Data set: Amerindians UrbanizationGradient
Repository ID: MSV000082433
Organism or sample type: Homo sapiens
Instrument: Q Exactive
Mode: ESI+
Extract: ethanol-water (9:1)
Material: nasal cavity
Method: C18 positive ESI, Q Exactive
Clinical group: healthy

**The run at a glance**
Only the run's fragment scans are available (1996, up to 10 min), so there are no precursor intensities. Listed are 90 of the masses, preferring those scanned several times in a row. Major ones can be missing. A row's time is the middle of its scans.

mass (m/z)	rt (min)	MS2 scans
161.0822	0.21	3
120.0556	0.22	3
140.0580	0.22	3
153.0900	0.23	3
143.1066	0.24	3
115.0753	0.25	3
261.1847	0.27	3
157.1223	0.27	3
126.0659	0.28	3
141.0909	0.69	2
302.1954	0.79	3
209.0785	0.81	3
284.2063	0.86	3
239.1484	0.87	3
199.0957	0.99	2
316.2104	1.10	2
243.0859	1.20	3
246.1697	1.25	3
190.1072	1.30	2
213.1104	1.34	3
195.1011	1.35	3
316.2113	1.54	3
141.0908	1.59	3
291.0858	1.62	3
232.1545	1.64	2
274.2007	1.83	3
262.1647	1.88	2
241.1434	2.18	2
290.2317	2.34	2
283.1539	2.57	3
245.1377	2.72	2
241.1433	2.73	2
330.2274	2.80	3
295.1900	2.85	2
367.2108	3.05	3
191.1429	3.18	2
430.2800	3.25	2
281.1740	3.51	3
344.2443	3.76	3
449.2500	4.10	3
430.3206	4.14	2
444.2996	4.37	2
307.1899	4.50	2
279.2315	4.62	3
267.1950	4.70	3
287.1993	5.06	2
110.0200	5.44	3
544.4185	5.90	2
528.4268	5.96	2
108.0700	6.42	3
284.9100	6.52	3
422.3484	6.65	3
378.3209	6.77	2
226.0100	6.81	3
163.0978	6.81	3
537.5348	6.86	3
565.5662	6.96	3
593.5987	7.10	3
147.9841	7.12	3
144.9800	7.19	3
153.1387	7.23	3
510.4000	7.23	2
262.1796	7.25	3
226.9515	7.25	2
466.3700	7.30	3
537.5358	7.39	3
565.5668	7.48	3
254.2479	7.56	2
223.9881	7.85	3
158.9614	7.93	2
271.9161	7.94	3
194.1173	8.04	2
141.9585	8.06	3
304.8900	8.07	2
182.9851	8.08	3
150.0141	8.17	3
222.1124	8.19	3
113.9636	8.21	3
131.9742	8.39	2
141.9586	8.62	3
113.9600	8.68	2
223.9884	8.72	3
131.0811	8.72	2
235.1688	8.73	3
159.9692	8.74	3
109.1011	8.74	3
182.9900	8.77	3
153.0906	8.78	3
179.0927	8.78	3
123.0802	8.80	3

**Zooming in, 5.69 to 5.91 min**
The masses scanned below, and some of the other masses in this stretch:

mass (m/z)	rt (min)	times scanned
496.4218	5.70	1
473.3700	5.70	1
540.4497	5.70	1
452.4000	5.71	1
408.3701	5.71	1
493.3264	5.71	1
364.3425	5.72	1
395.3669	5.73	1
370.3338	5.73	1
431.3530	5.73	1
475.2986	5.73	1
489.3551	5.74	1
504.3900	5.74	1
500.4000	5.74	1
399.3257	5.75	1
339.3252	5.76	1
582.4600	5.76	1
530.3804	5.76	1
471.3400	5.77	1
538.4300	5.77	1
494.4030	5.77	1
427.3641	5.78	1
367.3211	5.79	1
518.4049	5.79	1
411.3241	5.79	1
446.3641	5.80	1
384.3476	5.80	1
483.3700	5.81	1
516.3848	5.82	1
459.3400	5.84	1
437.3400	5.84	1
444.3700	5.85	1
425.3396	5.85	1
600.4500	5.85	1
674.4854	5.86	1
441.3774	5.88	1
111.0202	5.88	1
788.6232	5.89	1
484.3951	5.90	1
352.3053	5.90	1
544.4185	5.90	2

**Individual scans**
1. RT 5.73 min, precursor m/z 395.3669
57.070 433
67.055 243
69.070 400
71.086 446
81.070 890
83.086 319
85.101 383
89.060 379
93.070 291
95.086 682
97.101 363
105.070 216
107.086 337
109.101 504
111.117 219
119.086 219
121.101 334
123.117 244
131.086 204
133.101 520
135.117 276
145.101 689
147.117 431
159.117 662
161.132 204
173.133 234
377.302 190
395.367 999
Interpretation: C29H47+; most likely C29H50O2 as [M+H-2H2O]+. No structure assigned. Likely class: Steroids and steroid derivatives.
Annotated peaks:
57.070 = C4H9+
67.055 = C5H7+
69.070 = C5H9+
71.086 = C5H11+
81.070 = C6H9+
83.086 = C6H11+
85.101 = C6H13+
93.070 = C7H9+
95.086 = C7H11+
97.101 = C7H13+
105.070 = C8H9+
107.086 = C8H11+
109.101 = C8H13+
111.117 = C8H15+
119.086 = C9H11+
123.117 = C9H15+
131.086 = C10H11+
135.117 = C10H15+
145.101 = C11H13+
147.117 = C11H15+
159.117 = C12H15+
161.132 = C12H17+
173.133 = C13H17+
395.367 = C29H47+ (precursor)

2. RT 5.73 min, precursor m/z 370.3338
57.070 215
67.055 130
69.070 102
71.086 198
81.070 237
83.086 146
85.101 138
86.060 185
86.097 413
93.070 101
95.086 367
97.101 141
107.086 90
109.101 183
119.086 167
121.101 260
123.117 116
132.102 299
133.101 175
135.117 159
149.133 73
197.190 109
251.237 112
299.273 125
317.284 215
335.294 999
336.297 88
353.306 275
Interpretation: Ion formula probably C22H44NO3+. This scan alone may not settle the call.
Annotated peaks:
57.070 = C4H9+
67.055 = C5H7+
69.070 = C5H9+
71.086 = C5H11+
81.070 = C6H9+
83.086 = C6H11+
85.101 = C6H13+
93.070 = C7H9+
95.086 = C7H11+
97.101 = C7H13+
107.086 = C8H11+
109.101 = C8H13+
119.086 = C9H11+
123.117 = C9H15+
135.117 = C10H15+
149.133 = C11H17+
197.190 = C13H25O+
251.237 = C17H31O+
299.273 = C22H35+
317.284 = C22H37O+ loss of 2 H2O + NH3
335.294 = C22H39O2+ loss of H2O + NH3
353.306 = C22H41O3+ loss of NH3

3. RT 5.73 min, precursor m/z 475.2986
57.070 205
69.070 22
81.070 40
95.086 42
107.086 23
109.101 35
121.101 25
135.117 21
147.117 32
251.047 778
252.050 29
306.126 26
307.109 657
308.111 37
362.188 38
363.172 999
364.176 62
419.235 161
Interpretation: [M+H]+ of C28H43O4P; best candidate, uncertain: bis(2,4-ditert-butylphenyl) hydrogen phosphate, CC(C)(C)c1ccc(OP(=O)(O)Oc2ccc(C(C)(C)C)cc2C(C)(C)C)c(C(C)(C)C)c1. Likely class: Organic phosphoric acids and derivatives.
Annotated peaks:
57.070 = C4H9+
95.086 = C7H11+
251.047 = C12H12O4P+
307.109 = C16H20O4P+
363.172 = C20H28O4P+
419.235 = C24H36O4P+ loss of C4H8
Possible structures for C28H43O4P [M+H]+ (probability):
bis(2,4-ditert-butylphenyl) hydrogen phosphate, CC(C)(C)c1ccc(OP(=O)(O)Oc2ccc(C(C)(C)C)cc2C(C)(C)C)c(C(C)(C)C)c1 (57%)
none of these (43%)

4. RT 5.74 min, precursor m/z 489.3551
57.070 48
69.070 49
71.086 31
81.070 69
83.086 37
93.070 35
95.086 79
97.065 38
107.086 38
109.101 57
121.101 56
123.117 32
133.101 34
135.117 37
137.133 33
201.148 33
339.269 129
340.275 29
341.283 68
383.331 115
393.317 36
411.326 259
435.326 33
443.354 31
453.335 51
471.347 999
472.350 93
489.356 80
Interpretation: Ion formula probably C30H49O5+.
Annotated peaks:
57.070 = C4H9+
69.070 = C5H9+
81.070 = C6H9+
95.086 = C7H11+
109.101 = C8H13+
339.269 = C24H35O+
341.283 = C24H37O+
383.331 = C27H43O+
411.326 = C28H43O2+ loss of C2H6O3
453.335 = C30H45O3+ loss of 2 H2O
471.347 = C30H47O4+ loss of H2O
489.356 = C30H49O5+ (precursor)

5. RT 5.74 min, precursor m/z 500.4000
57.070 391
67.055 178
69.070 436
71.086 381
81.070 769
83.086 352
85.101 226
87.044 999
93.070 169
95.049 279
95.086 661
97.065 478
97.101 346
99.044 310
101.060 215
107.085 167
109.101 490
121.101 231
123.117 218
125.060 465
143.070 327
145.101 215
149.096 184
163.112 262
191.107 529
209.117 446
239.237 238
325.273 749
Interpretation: Fragments with one fitting formula: 145.101 C11H13+, 123.117 C9H15+, 109.101 C8H13+, 107.085 C8H11+, 97.101 C7H13+, 95.086 C7H11+, 93.070 C7H9+, 87.044 C4H7O2+, 85.101 C6H13+, 83.086 C6H11+, 81.070 C6H9+, 71.086 C5H11+, 69.070 C5H9+, 67.055 C5H7+, 57.070 C4H9+.

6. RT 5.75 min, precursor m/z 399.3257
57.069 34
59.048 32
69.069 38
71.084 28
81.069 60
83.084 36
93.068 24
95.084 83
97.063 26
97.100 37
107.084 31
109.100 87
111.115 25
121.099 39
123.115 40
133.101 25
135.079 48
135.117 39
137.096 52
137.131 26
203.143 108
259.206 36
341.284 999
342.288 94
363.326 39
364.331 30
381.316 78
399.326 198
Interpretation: C27H43O2+; most likely C27H42O2 as [M+H]+. No structure assigned.
Annotated peaks:
137.096 = C9H13O+
203.143 = C14H19O+
341.284 = C24H37O+ loss of C3H6O
381.316 = C27H41O+ loss of H2O
399.326 = C27H43O2+ (precursor)

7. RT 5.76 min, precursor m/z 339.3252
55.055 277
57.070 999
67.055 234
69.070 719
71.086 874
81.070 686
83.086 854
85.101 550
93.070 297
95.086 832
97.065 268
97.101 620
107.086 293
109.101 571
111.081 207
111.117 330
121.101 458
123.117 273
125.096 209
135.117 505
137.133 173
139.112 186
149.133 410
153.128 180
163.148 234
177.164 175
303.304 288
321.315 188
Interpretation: C22H43O2+; most likely C22H44O3 as [M+H-H2O]+. No structure assigned. Likely class: Fatty Acyls.
Annotated peaks:
55.055 = C4H7+
57.070 = C4H9+
67.055 = C5H7+
69.070 = C5H9+
71.086 = C5H11+
81.070 = C6H9+
83.086 = C6H11+
85.101 = C6H13+
93.070 = C7H9+
95.086 = C7H11+
97.065 = C6H9O+
97.101 = C7H13+
107.086 = C8H11+
109.101 = C8H13+
111.081 = C7H11O+
111.117 = C8H15+
123.117 = C9H15+
135.117 = C10H15+
137.133 = C10H17+
139.112 = C9H15O+
149.133 = C11H17+
153.128 = C10H17O+
163.148 = C12H19+
177.164 = C13H21+
303.304 = C22H39+ loss of 2 H2O
321.315 = C22H41O+ loss of H2O

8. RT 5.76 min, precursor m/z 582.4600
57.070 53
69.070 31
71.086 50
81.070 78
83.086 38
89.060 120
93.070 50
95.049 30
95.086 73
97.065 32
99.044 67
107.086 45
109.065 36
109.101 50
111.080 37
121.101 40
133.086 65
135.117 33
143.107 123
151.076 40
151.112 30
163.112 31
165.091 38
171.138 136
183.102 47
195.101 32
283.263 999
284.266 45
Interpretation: [M+NH4]+ of C30H60O9; a weak lead is CCCCCCCCCCCCCCCC(=O)OCCOCCOCCOCCOCCOCCOCCO or something close to it.
Annotated peaks:
57.070 = C4H9+
71.086 = C5H11+
81.070 = C6H9+
89.060 = C4H9O2+
93.070 = C7H9+
95.086 = C7H11+
99.044 = C5H7O2+
107.086 = C8H11+
109.101 = C8H13+
143.107 = C8H15O2+
151.076 = C9H11O2+
171.138 = C10H19O2+
183.102 = C10H15O3+
283.263 = C18H35O2+

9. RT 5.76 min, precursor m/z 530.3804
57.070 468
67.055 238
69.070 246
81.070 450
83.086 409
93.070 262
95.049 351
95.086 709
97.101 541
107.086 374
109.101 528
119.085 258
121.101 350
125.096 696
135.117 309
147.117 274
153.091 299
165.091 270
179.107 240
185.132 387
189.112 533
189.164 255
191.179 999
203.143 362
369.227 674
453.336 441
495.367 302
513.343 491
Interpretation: C32H52NO5+; most likely C32H48O5 as [M+NH4]+. No structure assigned. This scan alone may not settle the call.
Annotated peaks:
57.070 = C4H9+
67.055 = C5H7+
69.070 = C5H9+
81.070 = C6H9+
83.086 = C6H11+
93.070 = C7H9+
95.049 = C6H7O+
95.086 = C7H11+
97.101 = C7H13+
107.086 = C8H11+
109.101 = C8H13+
119.085 = C9H11+
135.117 = C10H15+
147.117 = C11H15+
153.091 = C9H13O2+
165.091 = C10H13O2+
179.107 = C11H15O2+
185.132 = C14H17+
189.112 = C9H17O4+
189.164 = C14H21+
191.179 = C14H23+
203.143 = C14H19O+
453.336 = C30H45O3+ loss of C2H7NO2

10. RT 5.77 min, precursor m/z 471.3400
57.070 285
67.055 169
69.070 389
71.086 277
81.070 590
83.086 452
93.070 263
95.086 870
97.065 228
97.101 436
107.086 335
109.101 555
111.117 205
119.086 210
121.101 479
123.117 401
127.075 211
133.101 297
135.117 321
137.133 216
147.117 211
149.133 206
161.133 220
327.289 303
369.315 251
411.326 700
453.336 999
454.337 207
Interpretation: Fragments with one fitting formula: 161.133 C12H17+, 149.133 C11H17+, 147.117 C11H15+, 137.133 C10H17+, 135.117 C10H15+, 123.117 C9H15+, 119.086 C9H11+, 111.117 C8H15+, 109.101 C8H13+, 107.086 C8H11+, 97.101 C7H13+, 95.086 C7H11+, 93.070 C7H9+, 83.086 C6H11+, 81.070 C6H9+, 71.086 C5H11+, 69.070 C5H9+, 67.055 C5H7+, 57.070 C4H9+.

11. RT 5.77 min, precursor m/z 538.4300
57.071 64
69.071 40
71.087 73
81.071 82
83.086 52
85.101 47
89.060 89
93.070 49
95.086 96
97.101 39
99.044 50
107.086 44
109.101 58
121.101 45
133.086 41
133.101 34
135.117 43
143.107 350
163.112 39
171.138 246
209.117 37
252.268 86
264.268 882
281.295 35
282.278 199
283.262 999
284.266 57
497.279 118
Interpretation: Ion formula probably C28H60NO8+. This scan alone may not settle the call.
Annotated peaks:
83.086 = C6H11+
85.101 = C6H13+
93.070 = C7H9+
95.086 = C7H11+
99.044 = C5H7O2+
107.086 = C8H11+
109.101 = C8H13+
135.117 = C10H15+
143.107 = C8H15O2+
171.138 = C10H19O2+
252.268 = C17H34N+
264.268 = C18H34N+
282.278 = C18H36NO+
283.262 = C18H35O2+

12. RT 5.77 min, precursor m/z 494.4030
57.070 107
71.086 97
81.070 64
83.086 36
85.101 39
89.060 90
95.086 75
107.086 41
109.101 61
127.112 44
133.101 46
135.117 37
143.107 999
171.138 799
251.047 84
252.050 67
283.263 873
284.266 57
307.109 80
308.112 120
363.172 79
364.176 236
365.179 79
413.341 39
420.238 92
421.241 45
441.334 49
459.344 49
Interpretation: C26H56NO7+; most likely C26H52O7 as [M+NH4]+. No structure assigned. This scan alone may not settle the call.
Annotated peaks:
57.070 = C4H9+
71.086 = C5H11+
81.070 = C6H9+
95.086 = C7H11+
107.086 = C8H11+
109.101 = C8H13+
127.112 = C8H15O+
143.107 = C8H15O2+
171.138 = C10H19O2+
Possible structures for C26H52O7 [M+NH4]+ (probability):
CCCCCCCCCCCCCCCC(=O)OCCOCCOCCOCCOCCO (38%)
none of these (62%)

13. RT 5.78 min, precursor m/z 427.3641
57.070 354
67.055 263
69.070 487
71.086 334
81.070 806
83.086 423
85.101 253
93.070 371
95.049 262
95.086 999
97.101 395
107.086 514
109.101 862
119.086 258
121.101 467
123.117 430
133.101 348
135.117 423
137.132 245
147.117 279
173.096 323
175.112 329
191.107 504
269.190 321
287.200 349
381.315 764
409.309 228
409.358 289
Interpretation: Candidate ion formulas, none certain: C23H47N4O3+, score 0.20. Fragments with one fitting formula: 147.117 C11H15+, 137.132 C10H17+, 135.117 C10H15+, 123.117 C9H15+, 119.086 C9H11+, 109.101 C8H13+, 107.086 C8H11+, 97.101 C7H13+, 95.086 C7H11+, 93.070 C7H9+, 85.101 C6H13+, 83.086 C6H11+, 81.070 C6H9+, 71.086 C5H11+, 69.070 C5H9+, 67.055 C5H7+, 57.070 C4H9+.

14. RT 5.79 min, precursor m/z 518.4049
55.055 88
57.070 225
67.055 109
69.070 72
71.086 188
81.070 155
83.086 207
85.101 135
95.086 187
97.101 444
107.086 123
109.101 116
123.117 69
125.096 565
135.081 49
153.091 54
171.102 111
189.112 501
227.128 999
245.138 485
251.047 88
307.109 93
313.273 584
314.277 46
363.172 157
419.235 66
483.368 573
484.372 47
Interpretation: Ion formula probably C28H56NO7+.
Annotated peaks:
55.055 = C4H7+
57.070 = C4H9+
67.055 = C5H7+
69.070 = C5H9+
71.086 = C5H11+
81.070 = C6H9+
83.086 = C6H11+
85.101 = C6H13+
95.086 = C7H11+
97.101 = C7H13+
107.086 = C8H11+
109.101 = C8H13+
123.117 = C9H15+
153.091 = C9H13O2+
171.102 = C9H15O3+
189.112 = C9H17O4+
227.128 = C12H19O4+
245.138 = C12H21O5+
313.273 = C19H37O3+
483.368 = C28H51O6+ loss of H2O + NH3

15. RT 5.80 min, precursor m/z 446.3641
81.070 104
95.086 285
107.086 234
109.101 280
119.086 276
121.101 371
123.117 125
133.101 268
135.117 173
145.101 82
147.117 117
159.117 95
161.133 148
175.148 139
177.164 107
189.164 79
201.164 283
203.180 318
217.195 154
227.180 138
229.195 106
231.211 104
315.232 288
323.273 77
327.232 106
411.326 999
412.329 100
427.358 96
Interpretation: Candidate ion formulas, none certain: C28H48NO3+, score 0.55. The first would be C28H47NO3 as [M+H]+. If C28H48NO3+: fragments: 411.326 C28H43O2+, 315.232 C21H31O2+, 231.211 C17H27+, 229.195 C17H25+, 227.180 C17H23+, 217.195 C16H25+, 203.180 C15H23+, 201.164 C15H21+, 189.164 C14H21+, 177.164 C13H21+, 175.148 C13H19+, 161.133 C12H17+, 159.117 C12H15+, 147.117 C11H15+, 145.101 C11H13+, 135.117 C10H15+, 123.117 C9H15+, 119.086 C9H11+, 109.101 C8H13+, 107.086 C8H11+, 95.086 C7H11+, 81.070 C6H9+. Mass differences fit H2O + NH3 to 411.326.

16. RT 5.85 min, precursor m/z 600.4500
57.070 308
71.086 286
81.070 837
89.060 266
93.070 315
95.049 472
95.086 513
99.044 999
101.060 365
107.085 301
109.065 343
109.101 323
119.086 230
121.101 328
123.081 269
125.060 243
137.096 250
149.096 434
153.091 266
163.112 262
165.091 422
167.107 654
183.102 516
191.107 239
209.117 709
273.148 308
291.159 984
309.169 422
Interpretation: C33H62NO8+; most likely C33H58O8 as [M+NH4]+. No structure assigned. This scan alone may not settle the call.
Annotated peaks:
57.070 = C4H9+
71.086 = C5H11+
81.070 = C6H9+
93.070 = C7H9+
95.049 = C6H7O+
95.086 = C7H11+
99.044 = C5H7O2+
101.060 = C5H9O2+
107.085 = C8H11+
109.065 = C7H9O+
109.101 = C8H13+
119.086 = C9H11+
125.060 = C7H9O2+
137.096 = C9H13O+
149.096 = C10H13O+
153.091 = C9H13O2+
163.112 = C11H15O+
165.091 = C10H13O2+
167.107 = C10H15O2+
183.102 = C10H15O3+
191.107 = C12H15O2+
209.117 = C12H17O3+
273.148 = C17H21O3+
291.159 = C17H23O4+
309.169 = C17H25O5+

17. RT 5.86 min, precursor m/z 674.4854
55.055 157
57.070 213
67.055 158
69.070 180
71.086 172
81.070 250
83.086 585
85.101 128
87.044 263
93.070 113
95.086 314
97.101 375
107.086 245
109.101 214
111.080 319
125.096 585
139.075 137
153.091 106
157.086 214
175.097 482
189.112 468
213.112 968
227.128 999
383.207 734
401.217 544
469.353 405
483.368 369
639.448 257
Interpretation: Ion formula probably C36H68NO10+.
Annotated peaks:
55.055 = C4H7+
57.070 = C4H9+
67.055 = C5H7+
69.070 = C5H9+
71.086 = C5H11+
81.070 = C6H9+
83.086 = C6H11+
85.101 = C6H13+
87.044 = C4H7O2+
93.070 = C7H9+
95.086 = C7H11+
97.101 = C7H13+
107.086 = C8H11+
109.101 = C8H13+
111.080 = C7H11O+
139.075 = C8H11O2+
153.091 = C9H13O2+
157.086 = C8H13O3+
175.097 = C8H15O4+
189.112 = C9H17O4+
213.112 = C11H17O4+
227.128 = C12H19O4+
401.217 = C20H33O8+
469.353 = C27H49O6+
483.368 = C28H51O6+
639.448 = C36H63O9+ loss of H2O + NH3

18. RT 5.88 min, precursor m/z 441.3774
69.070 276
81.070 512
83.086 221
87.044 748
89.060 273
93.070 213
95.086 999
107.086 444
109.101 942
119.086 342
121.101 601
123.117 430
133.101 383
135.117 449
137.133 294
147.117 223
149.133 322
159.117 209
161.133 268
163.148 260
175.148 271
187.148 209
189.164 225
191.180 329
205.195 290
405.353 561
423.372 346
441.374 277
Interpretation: Fragments with one fitting formula: 163.148 C12H19+, 161.133 C12H17+, 159.117 C12H15+, 149.133 C11H17+, 147.117 C11H15+, 137.133 C10H17+, 135.117 C10H15+, 123.117 C9H15+, 119.086 C9H11+, 109.101 C8H13+, 107.086 C8H11+, 95.086 C7H11+, 93.070 C7H9+, 89.060 C4H9O2+, 87.044 C4H7O2+, 83.086 C6H11+, 81.070 C6H9+, 69.070 C5H9+.

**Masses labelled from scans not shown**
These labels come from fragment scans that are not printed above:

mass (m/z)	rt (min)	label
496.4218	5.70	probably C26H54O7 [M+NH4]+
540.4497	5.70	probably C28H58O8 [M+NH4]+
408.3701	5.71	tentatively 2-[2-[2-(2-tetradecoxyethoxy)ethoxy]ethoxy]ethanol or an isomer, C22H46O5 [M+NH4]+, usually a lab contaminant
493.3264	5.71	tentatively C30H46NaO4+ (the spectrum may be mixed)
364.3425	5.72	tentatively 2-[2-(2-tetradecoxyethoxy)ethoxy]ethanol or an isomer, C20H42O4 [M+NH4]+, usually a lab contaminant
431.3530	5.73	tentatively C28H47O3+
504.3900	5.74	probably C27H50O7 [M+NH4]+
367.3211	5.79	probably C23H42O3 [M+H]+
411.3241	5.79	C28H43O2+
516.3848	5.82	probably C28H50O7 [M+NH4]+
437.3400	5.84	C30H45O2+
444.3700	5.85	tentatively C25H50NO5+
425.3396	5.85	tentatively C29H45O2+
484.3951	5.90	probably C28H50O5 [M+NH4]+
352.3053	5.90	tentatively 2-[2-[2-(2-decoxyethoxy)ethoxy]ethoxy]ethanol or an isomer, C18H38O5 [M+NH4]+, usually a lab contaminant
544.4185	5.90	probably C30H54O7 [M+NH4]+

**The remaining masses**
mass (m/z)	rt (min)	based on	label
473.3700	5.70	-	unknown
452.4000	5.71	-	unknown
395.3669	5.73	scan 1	probably C29H50O2 [M+H-2H2O]+
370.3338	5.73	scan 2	tentatively C22H44NO3+
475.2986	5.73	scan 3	tentatively bis(2,4-ditert-butylphenyl) hydrogen phosphate, C28H43O4P [M+H]+, usually a lab contaminant
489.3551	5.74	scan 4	tentatively C30H49O5+
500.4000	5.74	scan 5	unknown
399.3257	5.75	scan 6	probably C27H42O2 [M+H]+
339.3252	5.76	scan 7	probably C22H44O3 [M+H-H2O]+
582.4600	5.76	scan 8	tentatively CCCCCCCCCCCCCCCC(=O)OCCOCCOCCOCCOCCOCCOCCO or an isomer, C30H60O9 [M+NH4]+, usually a lab contaminant
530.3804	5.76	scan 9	probably C32H48O5 [M+NH4]+
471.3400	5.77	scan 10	unknown
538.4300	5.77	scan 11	tentatively C28H60NO8+
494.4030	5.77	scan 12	probably C26H52O7 [M+NH4]+
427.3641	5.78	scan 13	unknown
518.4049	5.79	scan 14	tentatively C28H56NO7+
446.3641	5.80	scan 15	unknown
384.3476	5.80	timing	probably [M+NH4]+ of the molecule that gives 367.3211 (C23H42O3)
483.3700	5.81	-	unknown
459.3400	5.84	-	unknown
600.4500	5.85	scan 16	probably C33H58O8 [M+NH4]+
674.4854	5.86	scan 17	tentatively C36H68NO10+
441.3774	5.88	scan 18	unknown
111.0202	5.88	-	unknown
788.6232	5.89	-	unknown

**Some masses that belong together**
- At 5.79 min, 2 masses probably come from one molecule, C23H42O3: 367.3211 [M+H]+ and 384.3476 [M+NH4]+.